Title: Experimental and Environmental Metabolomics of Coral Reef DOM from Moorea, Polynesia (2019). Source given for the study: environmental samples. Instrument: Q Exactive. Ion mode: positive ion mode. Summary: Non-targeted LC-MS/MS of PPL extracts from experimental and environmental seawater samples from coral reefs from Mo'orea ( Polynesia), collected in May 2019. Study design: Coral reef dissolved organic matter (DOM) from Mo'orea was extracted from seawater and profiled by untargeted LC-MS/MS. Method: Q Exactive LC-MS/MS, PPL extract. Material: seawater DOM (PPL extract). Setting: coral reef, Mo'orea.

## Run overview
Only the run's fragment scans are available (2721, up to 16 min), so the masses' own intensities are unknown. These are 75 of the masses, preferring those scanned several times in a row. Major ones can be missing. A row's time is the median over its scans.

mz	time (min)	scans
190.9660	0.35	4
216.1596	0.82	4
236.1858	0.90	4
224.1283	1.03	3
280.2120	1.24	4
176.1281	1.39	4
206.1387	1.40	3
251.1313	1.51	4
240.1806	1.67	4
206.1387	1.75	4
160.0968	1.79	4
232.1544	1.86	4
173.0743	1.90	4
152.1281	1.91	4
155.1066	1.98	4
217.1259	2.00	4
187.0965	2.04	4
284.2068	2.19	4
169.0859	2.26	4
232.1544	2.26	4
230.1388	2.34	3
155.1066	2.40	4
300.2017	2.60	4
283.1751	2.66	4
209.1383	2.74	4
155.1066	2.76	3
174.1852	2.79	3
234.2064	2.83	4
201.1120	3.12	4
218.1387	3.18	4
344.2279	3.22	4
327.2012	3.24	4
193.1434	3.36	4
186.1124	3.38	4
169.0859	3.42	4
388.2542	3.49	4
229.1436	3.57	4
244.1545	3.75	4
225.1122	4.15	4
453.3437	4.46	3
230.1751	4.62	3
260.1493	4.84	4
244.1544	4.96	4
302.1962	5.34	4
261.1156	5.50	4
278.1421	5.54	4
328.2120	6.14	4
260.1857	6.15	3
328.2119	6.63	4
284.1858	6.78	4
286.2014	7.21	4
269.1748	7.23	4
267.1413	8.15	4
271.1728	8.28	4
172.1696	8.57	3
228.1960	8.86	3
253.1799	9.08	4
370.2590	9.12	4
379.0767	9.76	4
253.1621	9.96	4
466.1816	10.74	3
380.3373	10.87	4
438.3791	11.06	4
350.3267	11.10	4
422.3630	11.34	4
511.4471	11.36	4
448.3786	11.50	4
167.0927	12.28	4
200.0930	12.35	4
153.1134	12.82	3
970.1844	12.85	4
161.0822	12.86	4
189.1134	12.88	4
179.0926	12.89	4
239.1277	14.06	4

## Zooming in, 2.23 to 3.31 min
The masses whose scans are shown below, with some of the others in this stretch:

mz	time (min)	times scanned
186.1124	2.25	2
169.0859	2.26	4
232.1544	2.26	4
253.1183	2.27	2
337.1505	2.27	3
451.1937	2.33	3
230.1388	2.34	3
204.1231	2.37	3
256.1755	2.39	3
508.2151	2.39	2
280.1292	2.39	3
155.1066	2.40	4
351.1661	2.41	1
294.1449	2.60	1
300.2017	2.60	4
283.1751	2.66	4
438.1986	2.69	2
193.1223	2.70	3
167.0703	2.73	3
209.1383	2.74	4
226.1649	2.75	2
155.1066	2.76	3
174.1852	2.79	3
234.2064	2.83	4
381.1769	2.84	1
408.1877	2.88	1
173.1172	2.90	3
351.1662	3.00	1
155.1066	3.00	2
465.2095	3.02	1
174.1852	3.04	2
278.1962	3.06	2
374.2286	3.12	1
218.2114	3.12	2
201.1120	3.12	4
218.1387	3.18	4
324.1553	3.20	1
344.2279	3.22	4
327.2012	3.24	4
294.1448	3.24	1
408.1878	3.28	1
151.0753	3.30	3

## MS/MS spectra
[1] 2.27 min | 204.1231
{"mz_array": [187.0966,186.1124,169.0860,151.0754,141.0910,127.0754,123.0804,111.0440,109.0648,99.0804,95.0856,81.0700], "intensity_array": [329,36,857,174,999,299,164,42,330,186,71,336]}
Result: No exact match. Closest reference: gamma-Octanolactone, CCCCC1CCC(=O)O1 ([M+NH4]+ 160.1332), shifted by +43.9898 (+CO2). 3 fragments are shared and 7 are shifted. Likely C9H14O4, observed as [M+NH4]+. Suggests a carboxyl group added. The formula is firmer than the structure.
Peak assignments:
81.0700: C6H9+
111.0440: C6H7O2+
127.0754: C7H11O2+
141.0910: C8H13O2+
151.0754: C9H11O2+
169.0860: C9H13O3+
187.0966: C9H15O4+

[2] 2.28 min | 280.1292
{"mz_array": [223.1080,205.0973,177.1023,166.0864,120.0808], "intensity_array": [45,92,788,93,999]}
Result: Ion C13H18N3O4+, likely [M+H]+ of C13H17N3O4; structure open. Confidence 1.00.
Candidates for C13H17N3O4 [M+H]+, with the chance of each:
Gly-Phe-Gly, NCC(=O)NC(Cc1ccccc1)C(=O)NCC(=O)O 0.16
Gly-Gly-Phe, NCC(=O)NCC(=O)NC(Cc1ccccc1)C(=O)O 0.07
Phe-Gly-Gly, NC(Cc1ccccc1)C(=O)NCC(=O)NCC(=O)O 0.06
other 0.71
Peak assignments:
120.0808: C8H10N+
166.0864: C9H12NO2+
177.1023: C10H13N2O+
205.0973: C11H13N2O2+
223.1080: C11H15N2O3+

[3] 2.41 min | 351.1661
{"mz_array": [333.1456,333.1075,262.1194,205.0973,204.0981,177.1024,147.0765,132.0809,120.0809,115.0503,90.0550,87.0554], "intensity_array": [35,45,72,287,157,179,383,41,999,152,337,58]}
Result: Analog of PheGlyGlyPhe (NC(Cc1ccccc1)C(=O)NCC(=O)NCC(=O)NC(Cc1ccccc1)C(=O)O); mass difference -76.0313, -C6H4. (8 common, 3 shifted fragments) Formula C16H22N4O5, [M+H]+.
Peak assignments:
87.0554: C3H7N2O+
90.0550: C3H8NO2+
115.0503: C4H7N2O2+
120.0809: C8H10N+
132.0809: C9H10N+
147.0765: C5H11N2O3+
177.1024: C10H13N2O+
204.0981: C7H14N3O4+
205.0973: C11H13N2O2+
262.1194: C13H16N3O3+

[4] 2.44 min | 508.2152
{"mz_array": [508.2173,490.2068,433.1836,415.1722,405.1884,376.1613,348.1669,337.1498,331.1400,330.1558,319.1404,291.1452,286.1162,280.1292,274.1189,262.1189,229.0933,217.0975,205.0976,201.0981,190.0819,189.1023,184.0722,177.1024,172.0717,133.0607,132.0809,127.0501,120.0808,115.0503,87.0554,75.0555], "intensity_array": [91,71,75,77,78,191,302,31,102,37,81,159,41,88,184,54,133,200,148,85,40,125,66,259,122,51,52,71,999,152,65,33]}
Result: Ion C21H30N7O8+, likely [M+H]+ of C21H29N7O8; structure open. Confidence 1.00. Class: Polypeptides.
Candidates for C21H29N7O8 [M+H]+, with the chance of each:
NCC(=O)NCC(=O)NCC(=O)NC(Cc1ccccc1)C(=O)NCC(=O)NCC(=O)NCC(=O)O (in silico) 0.07
NCC(=O)NCC(=O)NC(Cc1ccccc1)C(=O)NCC(=O)NCC(=O)NCC(=O)NCC(=O)O (in silico) 0.03
other 0.90
Peak assignments:
87.0554: C3H7N2O+
115.0503: C4H7N2O2+
120.0808: C8H10N+
127.0501: C5H7N2O2+
132.0809: C9H10N+
133.0607: C4H9N2O3+
172.0717: C6H10N3O3+
177.1024: C10H13N2O+
189.1023: C11H13N2O+
190.0819: C6H12N3O4+
201.0981: C7H13N4O3+
205.0976: C11H13N2O2+
217.0975: C12H13N2O2+
229.0933: C8H13N4O4+
262.1189: C13H16N3O3+
274.1189: C14H16N3O3+
280.1292: C13H18N3O4+
291.1452: C14H19N4O3+
319.1404: C15H19N4O4+
331.1400: C16H19N4O4+
348.1669: C16H22N5O4+
376.1613: C17H22N5O5+
405.1884: C18H25N6O5+
415.1722: C19H23N6O5+
433.1836: C19H25N6O6+
508.2173: C21H30N7O8+ precursor

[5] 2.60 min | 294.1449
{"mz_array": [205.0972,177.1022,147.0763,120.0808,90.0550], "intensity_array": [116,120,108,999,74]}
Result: Tentatively Ala-Gly-Phe, CC(N)C(=O)NCC(=O)NC(Cc1ccccc1)C(=O)O or a related isomer (C14H19N3O4, [M+H]+). Confidence 0.50.
Peak assignments:
90.0550: C3H8NO2+
120.0808: C8H10N+
147.0763: C5H11N2O3+
177.1022: C10H13N2O+
205.0972: C11H13N2O2+

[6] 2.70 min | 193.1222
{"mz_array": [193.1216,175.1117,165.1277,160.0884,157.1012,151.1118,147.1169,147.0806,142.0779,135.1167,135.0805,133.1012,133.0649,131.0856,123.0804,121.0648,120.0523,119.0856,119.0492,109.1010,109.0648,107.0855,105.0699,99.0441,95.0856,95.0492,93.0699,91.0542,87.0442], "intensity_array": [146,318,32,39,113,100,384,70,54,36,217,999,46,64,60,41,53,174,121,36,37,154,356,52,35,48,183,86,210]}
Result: [M+H-H2O]+ of C12H18O3; probably Jasmonic acid, CCC=CCC1C(=O)CCC1CC(=O)O or a near isomer. Confidence 0.77.
Candidates for C12H18O3 [M+H-H2O]+, with the chance of each:
Jasmonic acid, CCC=CCC1C(=O)CCC1CC(=O)O 0.22
other 0.78
Peak assignments:
87.0442: C4H7O2+
91.0542: C7H7+
93.0699: C7H9+
95.0492: C6H7O+
99.0441: C5H7O2+
105.0699: C8H9+
107.0855: C8H11+
119.0492: C8H7O+
119.0856: C9H11+
121.0648: C8H9O+
131.0856: C10H11+
133.0649: C9H9O+
135.0805: C9H11O+
147.0806: C10H11O+
147.1169: C11H15+
151.1118: C10H15O+
157.1012: C12H13+
175.1117: C12H15O+
193.1216: C12H17O2+ precursor

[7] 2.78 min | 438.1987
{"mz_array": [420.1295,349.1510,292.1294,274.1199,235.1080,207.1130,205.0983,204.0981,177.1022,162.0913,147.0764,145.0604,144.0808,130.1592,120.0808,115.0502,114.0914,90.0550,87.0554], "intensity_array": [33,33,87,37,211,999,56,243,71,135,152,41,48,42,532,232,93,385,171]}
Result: Ion C19H28N5O7+, likely [M+H]+ of C19H27N5O7; structure open. Confidence 0.97.
Peak assignments:
87.0554: C3H7N2O+
90.0550: C3H8NO2+
114.0914: C6H12NO+
115.0502: C4H7N2O2+
120.0808: C8H10N+
130.1592: C8H20N+
144.0808: C10H10N+
145.0604: C5H9N2O3+
147.0764: C5H11N2O3+
162.0913: C10H12NO+
177.1022: C10H13N2O+
204.0981: C7H14N3O4+
207.1130: C11H15N2O2+
235.1080: C12H15N2O3+
292.1294: C14H18N3O4+

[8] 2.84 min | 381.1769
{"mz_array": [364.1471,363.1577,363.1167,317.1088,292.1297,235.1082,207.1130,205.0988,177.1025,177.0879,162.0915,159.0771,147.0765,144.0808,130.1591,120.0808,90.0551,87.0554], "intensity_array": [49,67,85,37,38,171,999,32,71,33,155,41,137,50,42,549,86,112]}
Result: Ion C17H25N4O6+, likely [M+H]+ of C17H24N4O6; structure open. Confidence 1.00. Class: Polypeptides.
Peak assignments:
87.0554: C3H7N2O+
90.0551: C3H8NO2+
120.0808: C8H10N+
130.1591: C8H20N+
144.0808: C10H10N+
147.0765: C5H11N2O3+
159.0771: C6H11N2O3+
162.0915: C10H12NO+
177.1025: C10H13N2O+
207.1130: C11H15N2O2+
235.1082: C12H15N2O3+

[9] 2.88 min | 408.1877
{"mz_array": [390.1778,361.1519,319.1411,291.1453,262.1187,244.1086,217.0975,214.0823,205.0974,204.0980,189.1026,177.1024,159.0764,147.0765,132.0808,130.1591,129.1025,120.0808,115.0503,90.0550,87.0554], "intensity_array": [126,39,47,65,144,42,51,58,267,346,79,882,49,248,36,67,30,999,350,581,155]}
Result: Tentatively CC(N)C(=O)NCC(=O)NCC(=O)NC(Cc1ccccc1)C(=O)NCC(=O)O or a related isomer (C18H25N5O6, [M+H]+). Confidence 0.51. Class: Polypeptides.
Peak assignments:
87.0554: C3H7N2O+
90.0550: C3H8NO2+
115.0503: C4H7N2O2+
120.0808: C8H10N+
130.1591: C8H20N+
147.0765: C5H11N2O3+
159.0764: C6H11N2O3+
177.1024: C10H13N2O+
189.1026: C11H13N2O+
204.0980: C7H14N3O4+
205.0974: C11H13N2O2+
214.0823: C8H12N3O4+
217.0975: C12H13N2O2+
244.1086: C13H14N3O2+
262.1187: C13H16N3O3+
291.1453: C14H19N4O3+
319.1411: C15H19N4O4+
390.1778: C18H24N5O5+

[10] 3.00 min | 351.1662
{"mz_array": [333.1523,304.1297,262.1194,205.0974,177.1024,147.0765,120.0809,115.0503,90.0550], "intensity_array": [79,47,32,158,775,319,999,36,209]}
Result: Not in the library, but it fragments like PheGlyGlyPhe (NC(Cc1ccccc1)C(=O)NCC(=O)NCC(=O)NC(Cc1ccccc1)C(=O)O) offset by -76.0313 = -C6H4. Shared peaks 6, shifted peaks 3. That gives C16H22N4O5 ([M+H]+). The scaffold is a hypothesis.
Peak assignments:
90.0550: C3H8NO2+
115.0503: C4H7N2O2+
120.0809: C8H10N+
147.0765: C5H11N2O3+
177.1024: C10H13N2O+
205.0974: C11H13N2O2+
262.1194: C13H16N3O3+

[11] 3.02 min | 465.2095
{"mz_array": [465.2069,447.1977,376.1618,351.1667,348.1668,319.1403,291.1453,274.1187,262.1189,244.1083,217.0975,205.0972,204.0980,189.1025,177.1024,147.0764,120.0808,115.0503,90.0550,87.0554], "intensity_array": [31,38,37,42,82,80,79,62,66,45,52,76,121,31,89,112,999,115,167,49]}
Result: Ion C20H29N6O7+, likely [M+H]+ of C20H28N6O7; structure open. Confidence 0.99. Class: Polypeptides.
Candidates for C20H28N6O7 [M+H]+, with the chance of each:
COC(=O)CNC(=O)CNC(=O)CNC(=O)C(Cc1ccccc1)NC(=O)CNC(=O)CN (in silico) 0.19
CC(NC(=O)CNC(=O)CNC(=O)C(Cc1ccccc1)NC(=O)CNC(=O)CN)C(=O)O (in silico) 0.04
other 0.77
Peak assignments:
87.0554: C3H7N2O+
90.0550: C3H8NO2+
115.0503: C4H7N2O2+
120.0808: C8H10N+
147.0764: C5H11N2O3+
177.1024: C10H13N2O+
204.0980: C7H14N3O4+
205.0972: C11H13N2O2+
217.0975: C12H13N2O2+
244.1083: C13H14N3O2+
262.1189: C13H16N3O3+
274.1187: C14H16N3O3+
291.1453: C14H19N4O3+
319.1403: C15H19N4O4+
348.1668: C16H22N5O4+
351.1667: C16H23N4O5+
465.2069: C20H29N6O7+ precursor

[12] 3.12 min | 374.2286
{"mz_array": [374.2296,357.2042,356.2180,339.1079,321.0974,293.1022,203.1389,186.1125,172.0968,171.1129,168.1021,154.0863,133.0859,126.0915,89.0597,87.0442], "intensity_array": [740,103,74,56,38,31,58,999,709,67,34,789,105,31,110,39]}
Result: Composition C17H32N3O6+; not identified further. Confidence 1.00.
Peak assignments:
89.0597: C4H9O2+
154.0863: C8H12NO2+
171.1129: C8H15N2O2+
172.0968: C8H14NO3+
186.1125: C9H16NO3+
203.1389: C9H19N2O3+
356.2180: C17H30N3O5+
374.2296: C17H32N3O6+ precursor

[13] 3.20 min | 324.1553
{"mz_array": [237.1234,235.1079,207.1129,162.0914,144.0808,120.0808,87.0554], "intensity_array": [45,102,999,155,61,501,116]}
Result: Tentatively Ser-Phe-Ala, CC(NC(=O)C(Cc1ccccc1)NC(=O)C(N)CO)C(=O)O or a related isomer (C15H21N3O5, [M+H]+). Confidence 0.52. Class: Polypeptides.
Candidates for C15H21N3O5 [M+H]+, with the chance of each:
Ser-Phe-Ala, CC(NC(=O)C(Cc1ccccc1)NC(=O)C(N)CO)C(=O)O 0.38
other 0.62
Peak assignments:
87.0554: C3H7N2O+
120.0808: C8H10N+
144.0808: C10H10N+
162.0914: C10H12NO+
207.1129: C11H15N2O2+
235.1079: C12H15N2O3+
237.1234: C12H17N2O3+

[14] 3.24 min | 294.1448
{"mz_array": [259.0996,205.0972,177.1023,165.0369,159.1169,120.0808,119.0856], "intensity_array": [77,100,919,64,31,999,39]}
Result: Ion C14H20N3O4+, likely [M+H]+ of C14H19N3O4; structure open. Confidence 0.98. Class: Carboxylic acids and derivatives.
Candidates for C14H19N3O4 [M+H]+, with the chance of each:
Gly-Phe-Ala, CC(NC(=O)C(Cc1ccccc1)NC(=O)CN)C(=O)O 0.51
other 0.49
Peak assignments:
120.0808: C8H10N+
177.1023: C10H13N2O+
205.0972: C11H13N2O2+

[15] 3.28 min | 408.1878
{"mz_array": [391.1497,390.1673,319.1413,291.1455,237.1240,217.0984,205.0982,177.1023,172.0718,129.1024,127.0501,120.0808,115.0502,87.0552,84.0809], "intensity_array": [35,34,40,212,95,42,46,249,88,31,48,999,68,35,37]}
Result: Ion C18H26N5O6+, likely [M+H]+ of C18H25N5O6; structure open. Confidence 0.97. Class: Polypeptides.
Candidates for C18H25N5O6 [M+H]+, with the chance of each:
CC(NC(=O)C(Cc1ccccc1)NC(=O)CNC(=O)CNC(=O)CN)C(=O)O (in silico) 0.20
other 0.80
Peak assignments:
115.0502: C4H7N2O2+
120.0808: C8H10N+
127.0501: C5H7N2O2+
172.0718: C6H10N3O3+
177.1023: C10H13N2O+
205.0982: C11H13N2O2+
237.1240: C12H17N2O3+
291.1455: C14H19N4O3+

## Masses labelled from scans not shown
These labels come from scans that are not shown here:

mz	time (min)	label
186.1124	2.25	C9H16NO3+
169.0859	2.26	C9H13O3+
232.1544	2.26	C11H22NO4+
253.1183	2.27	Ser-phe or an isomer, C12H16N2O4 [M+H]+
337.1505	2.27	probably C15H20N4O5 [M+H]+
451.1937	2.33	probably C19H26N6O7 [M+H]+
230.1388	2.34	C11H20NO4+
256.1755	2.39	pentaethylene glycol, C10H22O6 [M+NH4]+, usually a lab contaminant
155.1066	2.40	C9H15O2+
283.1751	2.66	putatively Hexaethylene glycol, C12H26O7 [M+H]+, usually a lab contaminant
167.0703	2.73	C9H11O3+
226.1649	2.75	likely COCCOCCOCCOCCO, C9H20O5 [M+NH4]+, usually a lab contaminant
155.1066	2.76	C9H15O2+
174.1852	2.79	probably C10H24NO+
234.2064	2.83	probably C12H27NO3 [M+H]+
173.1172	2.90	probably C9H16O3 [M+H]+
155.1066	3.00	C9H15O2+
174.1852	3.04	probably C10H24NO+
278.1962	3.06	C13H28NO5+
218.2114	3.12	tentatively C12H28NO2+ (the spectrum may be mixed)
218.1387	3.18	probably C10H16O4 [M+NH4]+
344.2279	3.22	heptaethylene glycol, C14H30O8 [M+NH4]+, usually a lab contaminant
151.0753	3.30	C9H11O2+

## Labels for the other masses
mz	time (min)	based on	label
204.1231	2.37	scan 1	probably C9H14O4 [M+NH4]+
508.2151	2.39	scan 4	probably C21H29N7O8 [M+H]+
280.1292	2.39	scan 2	probably C13H17N3O4 [M+H]+
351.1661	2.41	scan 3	probably C16H22N4O5 [M+H]+
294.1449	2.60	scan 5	tentatively Ala-Gly-Phe or an isomer, C14H19N3O4 [M+H]+
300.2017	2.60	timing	probably [M+NH4]+ of the molecule that gives 283.1751 (putatively Hexaethylene glycol), usually a lab contaminant
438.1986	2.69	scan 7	probably C19H27N5O7 [M+H]+
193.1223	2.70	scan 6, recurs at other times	likely Jasmonic acid or an isomer, C12H18O3 [M+H-H2O]+ (perhaps background, or a peak's tail)
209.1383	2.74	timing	probably [M+H]+ of the molecule that gives 226.1649 (likely COCCOCCOCCOCCO), usually a lab contaminant
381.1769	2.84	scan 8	probably C17H24N4O6 [M+H]+
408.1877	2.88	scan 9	tentatively CC(N)C(=O)NCC(=O)NCC(=O)NC(Cc1ccccc1)C(=O)NCC(=O)O or an isomer, C18H25N5O6 [M+H]+
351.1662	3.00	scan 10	probably C16H22N4O5 [M+H]+
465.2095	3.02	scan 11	probably C20H28N6O7 [M+H]+
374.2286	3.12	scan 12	C17H32N3O6+
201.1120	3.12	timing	probably [M+H]+ of the molecule that gives 218.1387 (C10H16O4)
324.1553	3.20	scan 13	tentatively Ser-Phe-Ala or an isomer, C15H21N3O5 [M+H]+
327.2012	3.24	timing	probably [M+H]+ of the molecule that gives 344.2279 (heptaethylene glycol), usually a lab contaminant
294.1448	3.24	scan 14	probably C14H19N3O4 [M+H]+
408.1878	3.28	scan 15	probably C18H25N5O6 [M+H]+

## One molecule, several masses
- At 2.66 min, 2 masses probably come from one molecule, putatively Hexaethylene glycol (C12H26O7), usually a lab contaminant: 283.1751 [M+H]+ and 300.2017 [M+NH4]+.
- At 2.75 min, 2 masses probably come from one molecule, likely COCCOCCOCCOCCO (C9H20O5), usually a lab contaminant: 226.1649 [M+NH4]+ and 209.1383 [M+H]+.
- At 3.18 min, 2 masses probably come from one molecule, C10H16O4: 218.1387 [M+NH4]+ and 201.1120 [M+H]+.
- At 3.22 min, 2 masses probably come from one molecule, heptaethylene glycol (C14H30O8), usually a lab contaminant: 344.2279 [M+NH4]+ and 327.2012 [M+H]+.